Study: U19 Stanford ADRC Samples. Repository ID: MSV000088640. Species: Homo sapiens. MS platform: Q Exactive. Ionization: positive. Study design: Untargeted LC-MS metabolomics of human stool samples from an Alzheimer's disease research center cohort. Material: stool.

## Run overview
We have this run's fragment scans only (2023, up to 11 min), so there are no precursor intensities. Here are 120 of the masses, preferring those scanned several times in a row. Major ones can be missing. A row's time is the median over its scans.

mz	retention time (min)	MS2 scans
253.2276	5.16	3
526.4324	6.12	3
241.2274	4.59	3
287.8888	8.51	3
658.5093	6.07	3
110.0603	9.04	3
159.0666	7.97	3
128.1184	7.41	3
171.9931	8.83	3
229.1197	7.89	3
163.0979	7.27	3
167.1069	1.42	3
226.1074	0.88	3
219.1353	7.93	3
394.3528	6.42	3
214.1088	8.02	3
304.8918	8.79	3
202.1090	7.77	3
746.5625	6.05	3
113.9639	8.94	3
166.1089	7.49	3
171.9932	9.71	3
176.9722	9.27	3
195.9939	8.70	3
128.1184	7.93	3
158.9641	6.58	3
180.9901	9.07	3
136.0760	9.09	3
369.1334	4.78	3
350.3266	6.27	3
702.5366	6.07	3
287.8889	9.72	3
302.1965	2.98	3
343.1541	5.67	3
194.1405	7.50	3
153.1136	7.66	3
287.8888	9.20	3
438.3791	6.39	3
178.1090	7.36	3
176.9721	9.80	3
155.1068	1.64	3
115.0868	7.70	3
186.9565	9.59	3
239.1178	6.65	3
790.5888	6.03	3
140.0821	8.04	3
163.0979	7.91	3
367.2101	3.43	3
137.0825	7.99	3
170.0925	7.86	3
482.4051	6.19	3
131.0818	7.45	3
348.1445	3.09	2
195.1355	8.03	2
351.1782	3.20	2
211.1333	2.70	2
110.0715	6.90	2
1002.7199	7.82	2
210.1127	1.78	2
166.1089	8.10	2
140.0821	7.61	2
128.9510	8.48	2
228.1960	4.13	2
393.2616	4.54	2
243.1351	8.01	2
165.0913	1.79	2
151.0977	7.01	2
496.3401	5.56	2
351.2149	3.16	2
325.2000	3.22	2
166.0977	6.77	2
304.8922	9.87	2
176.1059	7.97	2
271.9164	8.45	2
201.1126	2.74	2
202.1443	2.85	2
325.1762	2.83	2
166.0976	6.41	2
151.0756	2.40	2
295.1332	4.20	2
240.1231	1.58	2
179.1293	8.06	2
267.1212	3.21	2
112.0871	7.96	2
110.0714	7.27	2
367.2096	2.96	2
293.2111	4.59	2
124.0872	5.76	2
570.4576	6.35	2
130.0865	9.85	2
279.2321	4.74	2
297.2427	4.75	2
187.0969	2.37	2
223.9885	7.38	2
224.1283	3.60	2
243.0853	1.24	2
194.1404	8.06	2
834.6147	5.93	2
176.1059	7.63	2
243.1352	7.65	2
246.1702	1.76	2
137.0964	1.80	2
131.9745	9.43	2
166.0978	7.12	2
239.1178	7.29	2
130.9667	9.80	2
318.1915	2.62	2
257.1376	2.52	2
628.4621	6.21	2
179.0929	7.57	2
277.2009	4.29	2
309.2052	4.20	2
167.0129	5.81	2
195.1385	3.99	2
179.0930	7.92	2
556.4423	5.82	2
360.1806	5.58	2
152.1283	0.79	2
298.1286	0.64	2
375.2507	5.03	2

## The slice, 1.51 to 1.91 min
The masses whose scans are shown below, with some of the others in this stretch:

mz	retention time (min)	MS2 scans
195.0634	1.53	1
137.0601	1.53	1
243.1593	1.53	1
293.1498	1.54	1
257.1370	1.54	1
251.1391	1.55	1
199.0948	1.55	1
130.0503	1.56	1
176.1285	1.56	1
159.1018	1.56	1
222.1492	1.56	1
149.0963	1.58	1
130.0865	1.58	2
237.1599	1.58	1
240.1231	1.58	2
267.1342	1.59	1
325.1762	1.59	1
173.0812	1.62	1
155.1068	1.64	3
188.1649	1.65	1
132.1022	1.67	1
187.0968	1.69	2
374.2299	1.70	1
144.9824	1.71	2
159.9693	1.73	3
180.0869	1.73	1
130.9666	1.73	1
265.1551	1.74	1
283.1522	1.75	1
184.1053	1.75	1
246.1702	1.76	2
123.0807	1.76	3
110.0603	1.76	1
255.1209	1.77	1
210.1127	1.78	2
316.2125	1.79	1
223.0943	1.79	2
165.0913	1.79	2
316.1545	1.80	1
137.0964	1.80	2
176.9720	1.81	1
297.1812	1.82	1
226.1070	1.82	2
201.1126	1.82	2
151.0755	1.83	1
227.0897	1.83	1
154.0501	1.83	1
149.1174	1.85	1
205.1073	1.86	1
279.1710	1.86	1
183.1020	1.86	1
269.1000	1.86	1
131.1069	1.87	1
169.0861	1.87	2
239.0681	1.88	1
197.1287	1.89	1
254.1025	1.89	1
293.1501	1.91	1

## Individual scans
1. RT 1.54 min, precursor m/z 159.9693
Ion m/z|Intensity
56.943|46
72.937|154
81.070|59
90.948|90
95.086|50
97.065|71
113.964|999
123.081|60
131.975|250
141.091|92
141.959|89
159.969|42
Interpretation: Reads as inorganic or metal-containing ion. (p = 0.80)

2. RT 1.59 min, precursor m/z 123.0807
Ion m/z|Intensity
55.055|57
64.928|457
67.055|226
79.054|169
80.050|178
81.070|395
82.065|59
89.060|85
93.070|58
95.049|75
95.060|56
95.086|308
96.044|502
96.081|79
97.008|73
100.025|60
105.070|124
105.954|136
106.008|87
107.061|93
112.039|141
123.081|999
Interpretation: The ion is C8H11O+. May be an in-source fragment.

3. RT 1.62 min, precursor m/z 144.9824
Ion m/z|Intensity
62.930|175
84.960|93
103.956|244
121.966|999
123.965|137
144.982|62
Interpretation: Reads as inorganic or metal-containing ion. (p = 0.80)

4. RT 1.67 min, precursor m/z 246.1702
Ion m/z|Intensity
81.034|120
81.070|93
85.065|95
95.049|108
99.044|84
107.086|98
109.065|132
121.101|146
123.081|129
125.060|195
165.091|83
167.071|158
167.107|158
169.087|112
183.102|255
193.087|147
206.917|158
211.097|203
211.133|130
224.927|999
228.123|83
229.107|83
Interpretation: Tentative composition C12H24NO4+.

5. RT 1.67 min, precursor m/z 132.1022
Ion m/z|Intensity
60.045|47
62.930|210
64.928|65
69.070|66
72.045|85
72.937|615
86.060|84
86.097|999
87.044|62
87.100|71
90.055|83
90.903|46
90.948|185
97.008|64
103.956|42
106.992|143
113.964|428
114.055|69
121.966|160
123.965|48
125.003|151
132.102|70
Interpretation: Likely formula C6H13NO2 ([M+H]+, ion C6H14NO2+). Much of the strong signal is not assigned to this ion.

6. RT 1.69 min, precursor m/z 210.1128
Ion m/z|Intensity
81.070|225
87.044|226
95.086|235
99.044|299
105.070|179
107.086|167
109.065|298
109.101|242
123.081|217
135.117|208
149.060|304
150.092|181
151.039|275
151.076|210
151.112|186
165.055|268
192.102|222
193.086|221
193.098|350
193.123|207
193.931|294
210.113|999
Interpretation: Tentative composition C11H16NO3+. (p = 0.85).
Annotated peaks: 210.113 C11H16NO3+ precursor; 193.086 C11H13O3+ loss of NH3; 192.102 C11H14NO2+ loss of H2O; 165.055 C9H9O3+ loss of C2H7N; 151.112 C10H15O+ loss of CHNO2; 151.076 C9H11O2+ loss of C2H5NO; 151.039 C8H7O3+ loss of C3H9N; 150.092 C9H12NO+ loss of C2H4O2; 149.060 C9H9O2+ loss of C2H7NO; 135.117 C10H15+ loss of CHNO3; 123.081 C8H11O+ loss of C3H5NO2; 109.101 C8H13+; 109.065 C7H9O+; 107.086 C8H11+; 105.070 C8H9+; 99.044 C5H7O2+; 95.086 C7H11+; 87.044 C4H7O2+; 81.070 C6H9+

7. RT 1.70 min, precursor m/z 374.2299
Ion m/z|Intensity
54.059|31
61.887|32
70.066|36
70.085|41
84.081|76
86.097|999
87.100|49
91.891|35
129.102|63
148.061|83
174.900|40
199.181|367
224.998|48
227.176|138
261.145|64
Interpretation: Tentatively Ile-Ile-Glu, CCC(C)C(N)C(=O)NC(C(=O)NC(CCC(=O)O)C(=O)O)C(C)CC or a related isomer (C17H31N3O6, [M+H]+). (p = 0.51).
Annotated peaks: 261.145 C11H21N2O5+; 227.176 C12H23N2O2+; 199.181 C11H23N2O+; 148.061 C5H10NO4+; 129.102 C6H13N2O+; 86.097 C5H12N+; 84.081 C5H10N+
Structure candidates for C17H31N3O6 [M+H]+, most likely first: Ile-Ile-Glu, CCC(C)C(N)C(=O)NC(C(=O)NC(CCC(=O)O)C(=O)O)C(C)CC: 16%; Leu-Leu-Glu, CC(C)CC(N)C(=O)NC(CC(C)C)C(=O)NC(CCC(=O)O)C(=O)O: 10%; Ile-Leu-Glu, CCC(C)C(N)C(=O)NC(CC(C)C)C(=O)NC(CCC(=O)O)C(=O)O: 7%; Leu-Ile-Glu, CCC(C)C(NC(=O)C(N)CC(C)C)C(=O)NC(CCC(=O)O)C(=O)O: 5%; not listed: 62%

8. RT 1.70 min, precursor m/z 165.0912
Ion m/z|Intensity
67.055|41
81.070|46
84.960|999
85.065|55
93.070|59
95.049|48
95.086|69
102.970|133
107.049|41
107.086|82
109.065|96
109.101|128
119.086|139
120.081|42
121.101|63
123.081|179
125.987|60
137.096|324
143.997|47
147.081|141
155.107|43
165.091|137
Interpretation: The ion is C10H13O2+. Much of the strong signal is not assigned to this ion.

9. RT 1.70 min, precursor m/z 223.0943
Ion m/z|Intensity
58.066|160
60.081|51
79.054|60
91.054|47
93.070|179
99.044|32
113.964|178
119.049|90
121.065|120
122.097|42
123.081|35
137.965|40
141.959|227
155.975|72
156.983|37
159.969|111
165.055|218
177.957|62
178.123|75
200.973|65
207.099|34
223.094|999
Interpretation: Likely formula C10H16O4 ([M+Na]+, ion C10H16NaO4+).

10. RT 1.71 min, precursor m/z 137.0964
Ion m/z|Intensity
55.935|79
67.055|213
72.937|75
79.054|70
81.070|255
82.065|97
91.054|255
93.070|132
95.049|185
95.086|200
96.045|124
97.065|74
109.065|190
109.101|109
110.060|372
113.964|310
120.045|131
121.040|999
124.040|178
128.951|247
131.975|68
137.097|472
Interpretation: Tentative composition C9H13O+. May be an in-source fragment.

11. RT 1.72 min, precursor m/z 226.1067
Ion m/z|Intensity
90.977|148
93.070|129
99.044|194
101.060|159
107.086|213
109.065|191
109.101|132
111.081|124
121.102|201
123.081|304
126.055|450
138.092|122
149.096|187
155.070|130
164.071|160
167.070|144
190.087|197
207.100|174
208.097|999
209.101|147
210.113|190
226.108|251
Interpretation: Tentative composition C11H16NO4+. A better scan would help confirm this. (p = 0.79).
Annotated peaks: 226.108 C11H16NO4+ precursor; 208.097 C11H14NO3+ loss of H2O; 190.087 C11H12NO2+ loss of 2 H2O; 167.070 C9H11O3+ loss of C2H5NO; 164.071 C9H10NO2+ loss of C2H6O2; 155.070 C8H11O3+ loss of C3H5NO; 149.096 C10H13O+ loss of CH3NO3; 138.092 C8H12NO+ loss of C3H4O3; 126.055 C6H8NO2+; 123.081 C8H11O+; 121.102 C9H13+; 111.081 C7H11O+; 109.101 C8H13+; 109.065 C7H9O+; 107.086 C8H11+; 101.060 C5H9O2+; 99.044 C5H7O2+; 93.070 C7H9+

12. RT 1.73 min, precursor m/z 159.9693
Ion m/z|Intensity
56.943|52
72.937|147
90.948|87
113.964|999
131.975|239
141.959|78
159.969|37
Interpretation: Reads as inorganic or metal-containing ion. (p = 0.80)

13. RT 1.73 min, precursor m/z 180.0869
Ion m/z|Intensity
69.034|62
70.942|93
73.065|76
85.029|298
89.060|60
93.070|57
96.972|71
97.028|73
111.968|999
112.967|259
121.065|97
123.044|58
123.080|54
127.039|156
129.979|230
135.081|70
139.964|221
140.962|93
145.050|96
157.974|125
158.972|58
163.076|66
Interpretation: Likely formula C6H10O5 ([M+NH4]+, ion C6H14NO5+). Much of the strong signal is not assigned to this ion.

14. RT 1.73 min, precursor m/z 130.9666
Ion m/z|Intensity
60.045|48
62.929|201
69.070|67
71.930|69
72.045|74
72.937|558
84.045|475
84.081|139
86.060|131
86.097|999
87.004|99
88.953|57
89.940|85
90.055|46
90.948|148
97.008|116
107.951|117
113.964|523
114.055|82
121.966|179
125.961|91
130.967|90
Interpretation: Likely iron adduct ion: FeC2H5NO2+. (p = 0.97)

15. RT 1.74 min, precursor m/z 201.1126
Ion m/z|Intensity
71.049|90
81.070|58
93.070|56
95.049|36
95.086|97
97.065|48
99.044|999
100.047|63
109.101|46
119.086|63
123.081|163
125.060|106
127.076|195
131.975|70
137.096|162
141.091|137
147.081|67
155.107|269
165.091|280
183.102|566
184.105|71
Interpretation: Elutes with scan 9, and together they fit one molecule, C10H16O4, as [M+Na]+ there and [M+H]+ here. The ion is then C10H17O4+.
Annotated peaks: 183.102 C10H15O3+ loss of H2O; 165.091 C10H13O2+ loss of 2 H2O; 155.107 C9H15O2+ loss of CH2O2; 147.081 C10H11O+ loss of 3 H2O; 141.091 C8H13O2+ loss of C2H4O2; 137.096 C9H13O+ loss of CH2O2 + H2O; 127.076 C7H11O2+ loss of C3H6O2; 125.060 C7H9O2+ loss of C3H8O2; 123.081 C8H11O+ loss of C2H6O3; 119.086 C9H11+; 109.101 C8H13+ loss of C2H4O4; 99.044 C5H7O2+; 97.065 C6H9O+; 95.086 C7H11+; 93.070 C7H9+; 81.070 C6H9+; 71.049 C4H7O+

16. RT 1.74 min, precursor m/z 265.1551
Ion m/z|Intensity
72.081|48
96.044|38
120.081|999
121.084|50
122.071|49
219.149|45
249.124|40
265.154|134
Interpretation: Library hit: Phenylalanylvaline; C14H20N2O3; [M+H]+; C(c1ccccc1)C(N)C(=O)NC(C(=O)O)C(C)C.
Annotated peaks: 265.154 C14H21N2O3+ precursor; 219.149 C13H19N2O+ loss of CH2O2; 120.081 C8H10N+ phenylalanine immonium; 72.081 C4H10N+ valine immonium

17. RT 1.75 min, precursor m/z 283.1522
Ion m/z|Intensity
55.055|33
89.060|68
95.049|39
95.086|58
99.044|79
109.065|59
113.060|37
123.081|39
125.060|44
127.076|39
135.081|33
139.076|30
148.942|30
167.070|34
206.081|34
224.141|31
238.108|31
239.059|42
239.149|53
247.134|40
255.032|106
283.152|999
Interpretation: Tentative composition C13H24NaO5+. This ion alone may not settle the call. (p = 0.65).
Annotated peaks: 283.152 C13H24NaO5+ precursor; 224.141 C13H20O3+•; 139.076 C8H11O2+; 135.081 C9H11O+; 127.076 C7H11O2+; 125.060 C7H9O2+; 123.081 C8H11O+; 113.060 C6H9O2+; 109.065 C7H9O+; 99.044 C5H7O2+; 95.086 C7H11+; 95.049 C6H7O+; 89.060 C4H9O2+; 55.055 C4H7+

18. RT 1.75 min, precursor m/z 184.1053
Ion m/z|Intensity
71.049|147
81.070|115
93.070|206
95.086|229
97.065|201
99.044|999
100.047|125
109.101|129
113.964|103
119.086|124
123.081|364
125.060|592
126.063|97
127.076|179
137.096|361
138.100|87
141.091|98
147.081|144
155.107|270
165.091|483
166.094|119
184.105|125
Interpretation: Likely formula C10H14O3 ([M+H]+, ion C10H15O3+). The selected precursor is its M+1 isotope peak. (p = 0.79)

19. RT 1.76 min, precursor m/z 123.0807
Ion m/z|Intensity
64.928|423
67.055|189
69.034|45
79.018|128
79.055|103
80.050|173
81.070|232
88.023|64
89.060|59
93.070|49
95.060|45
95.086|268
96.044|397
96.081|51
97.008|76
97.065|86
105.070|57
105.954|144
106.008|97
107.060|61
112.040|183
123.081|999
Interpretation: The ion is C8H11O+.

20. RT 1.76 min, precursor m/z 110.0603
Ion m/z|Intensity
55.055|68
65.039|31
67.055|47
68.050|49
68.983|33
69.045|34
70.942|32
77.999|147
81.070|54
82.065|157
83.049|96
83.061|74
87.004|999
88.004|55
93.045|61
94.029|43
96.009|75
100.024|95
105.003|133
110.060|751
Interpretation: The ion is C6H8NO+. A better scan would help confirm this. Much of the strong signal is not assigned to this ion.

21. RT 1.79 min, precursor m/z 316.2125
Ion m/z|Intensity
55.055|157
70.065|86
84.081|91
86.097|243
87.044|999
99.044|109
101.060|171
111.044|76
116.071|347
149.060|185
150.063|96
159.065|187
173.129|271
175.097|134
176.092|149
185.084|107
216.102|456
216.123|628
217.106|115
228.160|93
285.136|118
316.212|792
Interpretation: Tentative composition C16H30NO5+. (p = 0.58).
Annotated peaks: 316.212 C16H30NO5+ precursor; 228.160 C12H22NO3+ loss of C4H8O2; 216.123 C10H18NO4+; 176.092 C7H14NO4+; 175.097 C8H15O4+; 159.065 C7H11O4+; 149.060 C9H9O2+; 116.071 C5H10NO2+; 111.044 C6H7O2+; 101.060 C5H9O2+; 99.044 C5H7O2+; 87.044 C4H7O2+; 86.097 C5H12N+; 84.081 C5H10N+; 70.065 C4H8N+; 55.055 C4H7+
Structure candidates for C16H29NO5 [M+H]+, most likely first: COC(=O)CCC(=O)OCCN1C(C)(C)CC(O)CC1(C)C: 38%; COC(=O)CCC(=O)OCCN1C(C)(C)CCC(O)C1(C)C: 5%; C=C(CC(=O)OC)OOCCN1C(C)(C)CC(O)CC1(C)C: 5%; not listed: 52%

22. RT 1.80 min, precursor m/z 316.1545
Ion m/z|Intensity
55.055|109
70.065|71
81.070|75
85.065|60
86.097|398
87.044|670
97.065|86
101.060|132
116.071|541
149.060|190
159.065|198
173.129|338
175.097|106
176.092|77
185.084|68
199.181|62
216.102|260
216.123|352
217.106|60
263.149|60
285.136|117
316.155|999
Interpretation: The ion is C18H22NO4+. (p = 0.91).
Annotated peaks: 316.155 C18H22NO4+ precursor; 285.136 C17H19NO3+•; 216.123 C10H18NO4+; 216.102 C13H14NO2+; 185.084 C12H11NO+•; 176.092 C7H14NO4+; 175.097 C8H15O4+; 159.065 C7H11O4+; 149.060 C9H9O2+; 116.071 C5H10NO2+; 101.060 C5H9O2+; 97.065 C6H9O+; 87.044 C4H7O2+; 86.097 C5H12N+; 85.065 C5H9O+; 81.070 C6H9+; 70.065 C4H8N+; 55.055 C4H7+

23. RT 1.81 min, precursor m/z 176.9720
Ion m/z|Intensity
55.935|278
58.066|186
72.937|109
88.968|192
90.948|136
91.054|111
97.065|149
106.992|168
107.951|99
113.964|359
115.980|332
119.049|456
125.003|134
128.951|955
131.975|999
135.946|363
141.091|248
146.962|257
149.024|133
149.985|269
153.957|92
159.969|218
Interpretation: Reads as inorganic or metal-containing ion. (p = 0.80)

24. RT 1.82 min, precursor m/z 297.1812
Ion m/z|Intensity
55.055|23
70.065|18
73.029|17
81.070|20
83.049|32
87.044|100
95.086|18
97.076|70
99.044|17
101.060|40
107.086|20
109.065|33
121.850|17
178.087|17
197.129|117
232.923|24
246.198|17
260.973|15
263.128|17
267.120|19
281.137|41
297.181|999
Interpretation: Likely formula C15H24N2O4 ([M+H]+, ion C15H25N2O4+). (p = 0.78).
Annotated peaks: 297.181 C15H25N2O4+ precursor; 197.129 C10H17N2O2+; 178.087 C10H12NO2+; 109.065 C7H9O+; 107.086 C8H11+; 101.060 C5H9O2+; 99.044 C5H7O2+; 97.076 C5H9N2+; 95.086 C7H11+; 87.044 C4H7O2+; 83.049 C5H7O+; 81.070 C6H9+; 73.029 C3H5O2+; 70.065 C4H8N+; 55.055 C4H7+

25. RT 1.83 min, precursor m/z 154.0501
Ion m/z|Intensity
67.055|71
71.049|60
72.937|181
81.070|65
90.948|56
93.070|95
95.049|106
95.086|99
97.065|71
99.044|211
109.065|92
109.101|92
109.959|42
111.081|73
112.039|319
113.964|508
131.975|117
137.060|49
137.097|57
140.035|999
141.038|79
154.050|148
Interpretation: Likely formula C7H7NO3 ([M+H]+, ion C7H8NO3+). (p = 0.94).
Annotated peaks: 154.050 C7H8NO3+ precursor; 140.035 C6H6NO3+ loss of CH2; 112.039 C5H6NO2+ loss of C2H2O; 99.044 C5H7O2+ loss of C2HNO; 95.049 C6H7O+ loss of CHNO2; 71.049 C4H7O+ loss of C3HNO2; 67.055 C5H7+ loss of C2HNO3
Structure candidates for C7H7NO3 [M+H]+, most likely first: methyl 5-hydroxypyridine-2-carboxylate, COC(=O)c1ccc(O)cn1: 7%; methyl 3-hydroxypyridine-2-carboxylate, COC(=O)c1ncccc1O: 5%; not listed: 88%

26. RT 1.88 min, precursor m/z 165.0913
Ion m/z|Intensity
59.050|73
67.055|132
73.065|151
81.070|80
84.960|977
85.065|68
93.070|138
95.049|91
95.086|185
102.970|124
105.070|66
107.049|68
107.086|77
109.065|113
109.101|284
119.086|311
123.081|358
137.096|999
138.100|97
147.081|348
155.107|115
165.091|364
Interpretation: The ion is C10H13O2+. (p = 1.00).
Annotated peaks: 165.091 C10H13O2+ precursor; 147.081 C10H11O+ loss of H2O; 137.096 C9H13O+ loss of CO; 123.081 C8H11O+ loss of C2H2O; 119.086 C9H11+ loss of CH2O2; 109.101 C8H13+ loss of C2O2; 109.065 C7H9O+ loss of C3H4O; 107.086 C8H11+ loss of C2H2O2; 107.049 C7H7O+ loss of C3H6O; 105.070 C8H9+ loss of C2H4O2; 95.086 C7H11+ loss of C3H2O2; 95.049 C6H7O+ loss of C4H6O; 93.070 C7H9+ loss of C3H4O2; 85.065 C5H9O+ loss of C5H4O; 81.070 C6H9+ loss of C4H4O2; 73.065 C4H9O+ loss of C6H4O; 67.055 C5H7+ loss of C5H6O2; 59.050 C3H7O+

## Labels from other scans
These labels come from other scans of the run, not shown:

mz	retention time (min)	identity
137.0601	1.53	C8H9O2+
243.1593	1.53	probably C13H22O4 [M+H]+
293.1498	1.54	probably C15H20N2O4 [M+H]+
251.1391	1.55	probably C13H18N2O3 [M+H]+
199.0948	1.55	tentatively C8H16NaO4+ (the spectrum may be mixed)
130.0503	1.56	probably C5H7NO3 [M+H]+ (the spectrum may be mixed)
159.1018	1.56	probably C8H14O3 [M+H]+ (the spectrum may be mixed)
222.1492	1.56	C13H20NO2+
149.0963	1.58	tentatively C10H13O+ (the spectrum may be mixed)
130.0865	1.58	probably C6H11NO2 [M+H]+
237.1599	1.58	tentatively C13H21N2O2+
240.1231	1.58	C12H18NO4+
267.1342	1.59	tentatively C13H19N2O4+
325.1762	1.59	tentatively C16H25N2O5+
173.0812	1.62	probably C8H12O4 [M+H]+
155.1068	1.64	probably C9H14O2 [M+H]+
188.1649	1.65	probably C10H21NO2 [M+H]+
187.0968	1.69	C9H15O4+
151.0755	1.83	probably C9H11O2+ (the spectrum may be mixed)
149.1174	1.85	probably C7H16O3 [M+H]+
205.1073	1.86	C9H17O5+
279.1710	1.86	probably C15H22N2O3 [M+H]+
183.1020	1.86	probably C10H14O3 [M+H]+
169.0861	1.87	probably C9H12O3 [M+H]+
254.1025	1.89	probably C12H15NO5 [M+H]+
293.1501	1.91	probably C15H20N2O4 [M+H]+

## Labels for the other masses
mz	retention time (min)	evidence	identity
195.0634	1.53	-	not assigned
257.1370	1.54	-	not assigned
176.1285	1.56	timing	probably [M+NH4]+ of the molecule that gives 159.1018 (C8H14O3)
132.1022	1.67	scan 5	probably C6H13NO2 [M+H]+ (the spectrum may be mixed)
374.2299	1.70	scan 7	tentatively Ile-Ile-Glu or an isomer, C17H31N3O6 [M+H]+
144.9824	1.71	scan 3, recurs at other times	probably an inorganic or metal-containing ion (perhaps background, or a peak's tail)
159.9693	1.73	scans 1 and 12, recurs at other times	probably an inorganic or metal-containing ion (perhaps background, or a peak's tail)
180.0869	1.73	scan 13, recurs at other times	probably C6H10O5 [M+NH4]+ (the spectrum may be mixed) (perhaps background, or a peak's tail)
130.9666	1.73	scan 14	probably an iron adduct ion
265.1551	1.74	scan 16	putatively Phenylalanylvaline, C14H20N2O3 [M+H]+
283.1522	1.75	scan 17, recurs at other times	tentatively C13H24NaO5+ (perhaps background, or a peak's tail)
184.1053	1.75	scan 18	perhaps an isotope peak of C10H15O3+
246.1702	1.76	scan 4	tentatively C12H24NO4+
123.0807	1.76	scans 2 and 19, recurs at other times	probably C8H11O+ (perhaps background, or a peak's tail)
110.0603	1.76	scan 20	probably C6H8NO+ (the spectrum may be mixed)
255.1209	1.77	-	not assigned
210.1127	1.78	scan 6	tentatively C11H16NO3+
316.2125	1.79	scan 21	tentatively C16H30NO5+
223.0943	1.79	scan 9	probably C10H16O4 [M+Na]+
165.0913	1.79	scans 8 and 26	probably C10H13O2+ (the spectrum may be mixed)
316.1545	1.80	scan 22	C18H22NO4+
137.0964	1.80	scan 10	tentatively C9H13O+
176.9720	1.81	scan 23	probably an inorganic or metal-containing ion
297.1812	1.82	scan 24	probably C15H24N2O4 [M+H]+
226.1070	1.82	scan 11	tentatively C11H16NO4+
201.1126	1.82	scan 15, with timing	probably [M+H]+ of the molecule that gives 223.0943 (C10H16O4)
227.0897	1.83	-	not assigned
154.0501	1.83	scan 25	probably C7H7NO3 [M+H]+
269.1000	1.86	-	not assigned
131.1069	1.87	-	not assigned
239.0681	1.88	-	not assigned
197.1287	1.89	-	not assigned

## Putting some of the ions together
- At 1.56 min, 2 masses probably come from one molecule, C8H14O3: 159.1018 [M+H]+ and 176.1285 [M+NH4]+.
- At 1.79 min, 2 masses probably come from one molecule, C10H16O4: 223.0943 [M+Na]+ and 201.1126 [M+H]+.